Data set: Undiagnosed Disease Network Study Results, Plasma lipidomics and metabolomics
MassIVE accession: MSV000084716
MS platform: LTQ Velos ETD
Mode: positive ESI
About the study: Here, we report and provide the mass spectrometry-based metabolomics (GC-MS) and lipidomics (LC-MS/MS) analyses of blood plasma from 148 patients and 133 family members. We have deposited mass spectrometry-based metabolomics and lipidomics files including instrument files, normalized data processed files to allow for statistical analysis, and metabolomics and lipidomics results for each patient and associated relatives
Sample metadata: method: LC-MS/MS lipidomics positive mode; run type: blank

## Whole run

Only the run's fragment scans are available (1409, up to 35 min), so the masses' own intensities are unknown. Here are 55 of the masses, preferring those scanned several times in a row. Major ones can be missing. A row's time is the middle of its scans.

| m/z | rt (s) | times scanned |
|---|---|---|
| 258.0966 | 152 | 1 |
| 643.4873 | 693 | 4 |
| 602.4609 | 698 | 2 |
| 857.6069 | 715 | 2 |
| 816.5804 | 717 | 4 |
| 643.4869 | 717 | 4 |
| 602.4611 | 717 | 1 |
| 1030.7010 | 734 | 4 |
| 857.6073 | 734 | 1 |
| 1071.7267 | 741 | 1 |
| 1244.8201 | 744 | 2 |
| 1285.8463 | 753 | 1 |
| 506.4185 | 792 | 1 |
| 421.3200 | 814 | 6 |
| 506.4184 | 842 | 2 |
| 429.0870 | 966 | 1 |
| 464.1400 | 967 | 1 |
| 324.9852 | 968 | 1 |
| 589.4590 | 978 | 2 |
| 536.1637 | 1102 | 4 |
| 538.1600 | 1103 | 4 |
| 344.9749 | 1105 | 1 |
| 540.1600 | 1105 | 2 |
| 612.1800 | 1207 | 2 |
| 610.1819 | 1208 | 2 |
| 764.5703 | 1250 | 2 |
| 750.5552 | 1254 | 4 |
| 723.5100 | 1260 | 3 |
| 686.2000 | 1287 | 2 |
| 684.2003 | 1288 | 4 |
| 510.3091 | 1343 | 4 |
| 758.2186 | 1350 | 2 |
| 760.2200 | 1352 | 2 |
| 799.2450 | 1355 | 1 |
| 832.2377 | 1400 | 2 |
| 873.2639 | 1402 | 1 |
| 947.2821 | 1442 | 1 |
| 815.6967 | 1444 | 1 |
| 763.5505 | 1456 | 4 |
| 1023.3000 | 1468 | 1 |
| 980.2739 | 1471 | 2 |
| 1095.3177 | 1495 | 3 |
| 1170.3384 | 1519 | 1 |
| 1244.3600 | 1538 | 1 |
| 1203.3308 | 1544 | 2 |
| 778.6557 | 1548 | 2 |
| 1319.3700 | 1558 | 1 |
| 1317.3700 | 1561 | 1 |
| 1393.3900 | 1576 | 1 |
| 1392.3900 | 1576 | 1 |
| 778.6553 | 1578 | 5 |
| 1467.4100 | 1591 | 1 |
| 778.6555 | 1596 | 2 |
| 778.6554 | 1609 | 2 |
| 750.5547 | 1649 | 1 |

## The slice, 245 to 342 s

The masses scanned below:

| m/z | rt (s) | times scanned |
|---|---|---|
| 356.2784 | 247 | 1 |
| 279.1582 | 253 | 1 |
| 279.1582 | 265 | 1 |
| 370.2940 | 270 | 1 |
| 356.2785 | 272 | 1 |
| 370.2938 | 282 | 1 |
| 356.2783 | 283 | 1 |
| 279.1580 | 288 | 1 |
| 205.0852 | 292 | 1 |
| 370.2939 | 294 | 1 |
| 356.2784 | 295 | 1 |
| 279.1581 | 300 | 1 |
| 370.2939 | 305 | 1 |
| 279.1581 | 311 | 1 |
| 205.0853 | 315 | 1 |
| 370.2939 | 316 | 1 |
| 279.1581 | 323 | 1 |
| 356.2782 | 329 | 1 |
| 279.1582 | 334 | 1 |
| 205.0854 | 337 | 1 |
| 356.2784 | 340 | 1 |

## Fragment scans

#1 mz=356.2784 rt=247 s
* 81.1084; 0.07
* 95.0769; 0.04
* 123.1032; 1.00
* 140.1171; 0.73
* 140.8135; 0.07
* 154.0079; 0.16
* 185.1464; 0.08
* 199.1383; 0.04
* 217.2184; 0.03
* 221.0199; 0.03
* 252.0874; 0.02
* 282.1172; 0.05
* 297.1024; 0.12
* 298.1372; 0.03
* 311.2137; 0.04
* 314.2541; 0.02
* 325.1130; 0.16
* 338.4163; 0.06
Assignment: The ion is C20H38NO4+. This scan alone may not settle the call.

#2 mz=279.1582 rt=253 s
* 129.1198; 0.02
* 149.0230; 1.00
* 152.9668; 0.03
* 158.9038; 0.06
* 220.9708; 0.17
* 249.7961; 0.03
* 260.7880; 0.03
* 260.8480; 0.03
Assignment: C16H23O4+; most likely C16H22O4 as [M+H]+. No structure assigned.
Fragment ions:
149.0230 = C8H5O3+

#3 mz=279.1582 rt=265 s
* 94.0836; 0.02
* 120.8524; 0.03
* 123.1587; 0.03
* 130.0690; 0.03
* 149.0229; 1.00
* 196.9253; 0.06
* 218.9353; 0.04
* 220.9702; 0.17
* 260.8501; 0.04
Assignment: C16H23O4+; most likely C16H22O4 as [M+H]+. No structure assigned.
Fragment ions:
149.0229 = C8H5O3+

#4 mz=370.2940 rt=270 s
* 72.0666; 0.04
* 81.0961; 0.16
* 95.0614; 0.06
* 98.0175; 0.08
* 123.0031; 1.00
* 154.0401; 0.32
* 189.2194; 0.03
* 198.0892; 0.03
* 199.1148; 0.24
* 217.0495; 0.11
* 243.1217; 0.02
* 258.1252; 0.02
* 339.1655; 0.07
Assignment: Ion formula probably C21H40NO4+. This scan alone may not settle the call.

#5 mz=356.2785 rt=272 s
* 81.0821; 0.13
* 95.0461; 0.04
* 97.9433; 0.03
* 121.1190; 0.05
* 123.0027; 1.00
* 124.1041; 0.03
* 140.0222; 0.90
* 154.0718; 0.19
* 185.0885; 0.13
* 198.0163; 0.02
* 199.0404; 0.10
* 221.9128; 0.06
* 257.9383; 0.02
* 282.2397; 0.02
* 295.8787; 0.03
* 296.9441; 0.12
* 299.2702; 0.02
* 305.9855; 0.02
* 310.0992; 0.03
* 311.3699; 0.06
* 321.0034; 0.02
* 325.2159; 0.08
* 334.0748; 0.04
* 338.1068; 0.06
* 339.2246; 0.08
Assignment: The ion is C20H38NO4+. This scan alone may not settle the call. Some main peaks are unassigned, so the spectrum may be mixed.

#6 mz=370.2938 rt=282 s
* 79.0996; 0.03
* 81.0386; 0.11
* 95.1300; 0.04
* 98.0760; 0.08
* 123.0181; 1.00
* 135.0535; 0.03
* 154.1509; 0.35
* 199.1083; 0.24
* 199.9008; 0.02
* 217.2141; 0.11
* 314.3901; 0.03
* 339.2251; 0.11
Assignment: Ion formula probably C21H40NO4+. This scan alone may not settle the call. Some main peaks are unassigned, so the spectrum may be mixed.

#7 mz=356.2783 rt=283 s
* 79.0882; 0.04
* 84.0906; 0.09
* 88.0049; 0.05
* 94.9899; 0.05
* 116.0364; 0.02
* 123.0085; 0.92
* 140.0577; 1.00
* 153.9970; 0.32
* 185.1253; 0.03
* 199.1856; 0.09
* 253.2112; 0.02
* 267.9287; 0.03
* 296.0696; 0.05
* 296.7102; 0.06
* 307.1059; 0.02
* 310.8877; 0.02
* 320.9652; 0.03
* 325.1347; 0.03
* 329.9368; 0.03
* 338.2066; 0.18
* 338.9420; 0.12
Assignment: Ion formula probably C20H38NO4+. This scan alone may not settle the call. Some main peaks are unassigned, so the spectrum may be mixed.

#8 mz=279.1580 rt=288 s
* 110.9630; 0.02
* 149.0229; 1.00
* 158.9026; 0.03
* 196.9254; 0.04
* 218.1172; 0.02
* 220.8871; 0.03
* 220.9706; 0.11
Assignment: C16H23O4+; most likely C16H22O4 as [M+H]+. No structure assigned. Class: Benzene and substituted derivatives.
Fragment ions:
149.0229 = C8H5O3+

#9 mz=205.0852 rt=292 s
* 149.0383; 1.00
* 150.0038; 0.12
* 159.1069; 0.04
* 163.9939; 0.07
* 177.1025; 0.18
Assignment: Ion formula probably C12H13O3+.

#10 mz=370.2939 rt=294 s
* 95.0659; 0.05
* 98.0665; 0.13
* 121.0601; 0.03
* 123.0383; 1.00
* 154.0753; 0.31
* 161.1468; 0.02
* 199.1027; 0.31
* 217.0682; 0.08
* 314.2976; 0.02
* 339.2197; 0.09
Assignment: Ion formula probably C21H40NO4+. This scan alone may not settle the call. Some main peaks are unassigned, so the spectrum may be mixed.

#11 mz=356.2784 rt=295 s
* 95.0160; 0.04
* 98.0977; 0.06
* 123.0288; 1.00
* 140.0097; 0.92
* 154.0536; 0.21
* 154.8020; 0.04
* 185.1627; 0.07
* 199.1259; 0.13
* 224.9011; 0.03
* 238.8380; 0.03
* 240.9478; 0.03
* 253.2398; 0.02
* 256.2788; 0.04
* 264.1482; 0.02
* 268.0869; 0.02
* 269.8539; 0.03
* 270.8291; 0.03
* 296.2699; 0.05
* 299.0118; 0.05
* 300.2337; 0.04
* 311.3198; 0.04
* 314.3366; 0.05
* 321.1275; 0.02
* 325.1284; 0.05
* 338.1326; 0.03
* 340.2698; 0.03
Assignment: Ion formula probably C20H38NO4+. This scan alone may not settle the call.

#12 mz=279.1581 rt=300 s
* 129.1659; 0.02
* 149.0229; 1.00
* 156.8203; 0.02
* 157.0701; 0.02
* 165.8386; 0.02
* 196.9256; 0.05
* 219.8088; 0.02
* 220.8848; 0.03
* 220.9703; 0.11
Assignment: C16H23O4+; most likely C16H22O4 as [M+H]+. No structure assigned.
Fragment ions:
149.0229 = C8H5O3+

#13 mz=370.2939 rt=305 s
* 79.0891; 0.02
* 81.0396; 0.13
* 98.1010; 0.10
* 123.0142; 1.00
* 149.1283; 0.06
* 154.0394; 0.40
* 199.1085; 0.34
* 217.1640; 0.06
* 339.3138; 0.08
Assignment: Ion formula probably C21H40NO4+. This scan alone may not settle the call. Some main peaks are unassigned, so the spectrum may be mixed.

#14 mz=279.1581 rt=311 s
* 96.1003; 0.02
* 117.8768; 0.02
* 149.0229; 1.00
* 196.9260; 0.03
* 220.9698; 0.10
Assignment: C16H23O4+; most likely C16H22O4 as [M+H]+. No structure assigned. Class: Benzene and substituted derivatives.
Fragment ions:
149.0229 = C8H5O3+

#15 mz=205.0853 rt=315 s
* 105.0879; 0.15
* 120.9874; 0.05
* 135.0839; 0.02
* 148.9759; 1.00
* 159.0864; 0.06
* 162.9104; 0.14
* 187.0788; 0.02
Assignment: Ion formula probably C12H13O3+. This scan alone may not settle the call. Some main peaks are unassigned, so the spectrum may be mixed.

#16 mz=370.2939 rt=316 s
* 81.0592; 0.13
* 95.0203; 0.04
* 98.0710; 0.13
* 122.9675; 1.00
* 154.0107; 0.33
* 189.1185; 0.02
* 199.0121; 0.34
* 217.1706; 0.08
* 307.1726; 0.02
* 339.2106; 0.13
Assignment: Ion formula probably C21H40NO4+. This scan alone may not settle the call. Some main peaks are unassigned, so the spectrum may be mixed.

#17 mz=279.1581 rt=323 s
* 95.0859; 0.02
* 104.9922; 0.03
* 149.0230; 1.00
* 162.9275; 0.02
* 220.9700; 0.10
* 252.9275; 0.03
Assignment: C16H23O4+; most likely C16H22O4 as [M+H]+. No structure assigned.
Fragment ions:
149.0230 = C8H5O3+

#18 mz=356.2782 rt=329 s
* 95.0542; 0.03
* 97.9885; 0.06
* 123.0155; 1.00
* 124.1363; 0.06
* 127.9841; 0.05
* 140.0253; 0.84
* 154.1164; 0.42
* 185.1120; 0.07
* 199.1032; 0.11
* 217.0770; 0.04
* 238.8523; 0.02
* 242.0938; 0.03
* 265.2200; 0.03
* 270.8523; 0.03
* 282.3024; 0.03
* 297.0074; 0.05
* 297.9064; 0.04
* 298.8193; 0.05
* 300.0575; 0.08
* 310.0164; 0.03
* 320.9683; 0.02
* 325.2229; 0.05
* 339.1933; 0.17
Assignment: Ion formula probably C20H38NO4+. This scan alone may not settle the call.

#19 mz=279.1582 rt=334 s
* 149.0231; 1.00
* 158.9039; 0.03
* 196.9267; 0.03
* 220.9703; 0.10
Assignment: C16H23O4+; most likely C16H22O4 as [M+H]+. No structure assigned.
Fragment ions:
149.0231 = C8H5O3+

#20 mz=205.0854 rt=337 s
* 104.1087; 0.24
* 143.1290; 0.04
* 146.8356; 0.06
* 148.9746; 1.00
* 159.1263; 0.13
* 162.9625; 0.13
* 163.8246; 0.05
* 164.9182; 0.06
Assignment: Ion formula probably C12H13O3+. This scan alone may not settle the call. Some main peaks are unassigned, so the spectrum may be mixed.

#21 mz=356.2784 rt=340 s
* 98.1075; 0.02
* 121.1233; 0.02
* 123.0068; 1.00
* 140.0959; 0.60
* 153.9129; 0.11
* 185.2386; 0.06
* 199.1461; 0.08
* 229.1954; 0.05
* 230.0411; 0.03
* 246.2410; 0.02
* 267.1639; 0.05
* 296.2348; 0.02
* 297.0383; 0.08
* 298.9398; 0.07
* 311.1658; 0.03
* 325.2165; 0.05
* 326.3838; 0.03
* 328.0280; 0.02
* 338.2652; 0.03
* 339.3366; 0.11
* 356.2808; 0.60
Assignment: Ion formula probably C20H38NO4+. This scan alone may not settle the call.
Fragment ions:
229.1954 = C17H25+
356.2808 = C20H38NO4+ (precursor)

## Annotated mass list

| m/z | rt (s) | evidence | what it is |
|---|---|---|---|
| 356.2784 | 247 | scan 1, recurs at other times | probably C20H38NO4+ (perhaps background, or a peak's tail) |
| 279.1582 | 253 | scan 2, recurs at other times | probably C16H22O4 [M+H]+ (perhaps background, or a peak's tail) |
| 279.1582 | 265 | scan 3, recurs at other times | probably C16H22O4 [M+H]+ (perhaps background, or a peak's tail) |
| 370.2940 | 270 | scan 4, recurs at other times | tentatively C21H40NO4+ (perhaps background, or a peak's tail) |
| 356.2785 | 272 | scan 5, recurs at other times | probably C20H38NO4+ (the spectrum may be mixed) (perhaps background, or a peak's tail) |
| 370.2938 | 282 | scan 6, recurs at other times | tentatively C21H40NO4+ (the spectrum may be mixed) (perhaps background, or a peak's tail) |
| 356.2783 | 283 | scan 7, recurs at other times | tentatively C20H38NO4+ (the spectrum may be mixed) (perhaps background, or a peak's tail) |
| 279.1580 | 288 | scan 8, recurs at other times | probably C16H22O4 [M+H]+ (perhaps background, or a peak's tail) |
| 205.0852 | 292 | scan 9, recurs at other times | tentatively C12H13O3+ (perhaps background, or a peak's tail) |
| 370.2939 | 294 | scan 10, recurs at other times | tentatively C21H40NO4+ (the spectrum may be mixed) (perhaps background, or a peak's tail) |
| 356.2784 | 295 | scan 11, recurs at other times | tentatively C20H38NO4+ (perhaps background, or a peak's tail) |
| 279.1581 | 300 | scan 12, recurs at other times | probably C16H22O4 [M+H]+ (perhaps background, or a peak's tail) |
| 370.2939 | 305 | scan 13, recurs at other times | tentatively C21H40NO4+ (the spectrum may be mixed) (perhaps background, or a peak's tail) |
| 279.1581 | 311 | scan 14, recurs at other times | probably C16H22O4 [M+H]+ (perhaps background, or a peak's tail) |
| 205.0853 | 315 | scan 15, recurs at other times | tentatively C12H13O3+ (the spectrum may be mixed) (perhaps background, or a peak's tail) |
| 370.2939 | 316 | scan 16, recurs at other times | tentatively C21H40NO4+ (the spectrum may be mixed) (perhaps background, or a peak's tail) |
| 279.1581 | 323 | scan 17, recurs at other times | probably C16H22O4 [M+H]+ (perhaps background, or a peak's tail) |
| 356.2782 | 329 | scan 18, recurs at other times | tentatively C20H38NO4+ (perhaps background, or a peak's tail) |
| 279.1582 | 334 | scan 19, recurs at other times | probably C16H22O4 [M+H]+ (perhaps background, or a peak's tail) |
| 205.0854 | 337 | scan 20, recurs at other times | tentatively C12H13O3+ (the spectrum may be mixed) (perhaps background, or a peak's tail) |
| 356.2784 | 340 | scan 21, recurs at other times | tentatively C20H38NO4+ (perhaps background, or a peak's tail) |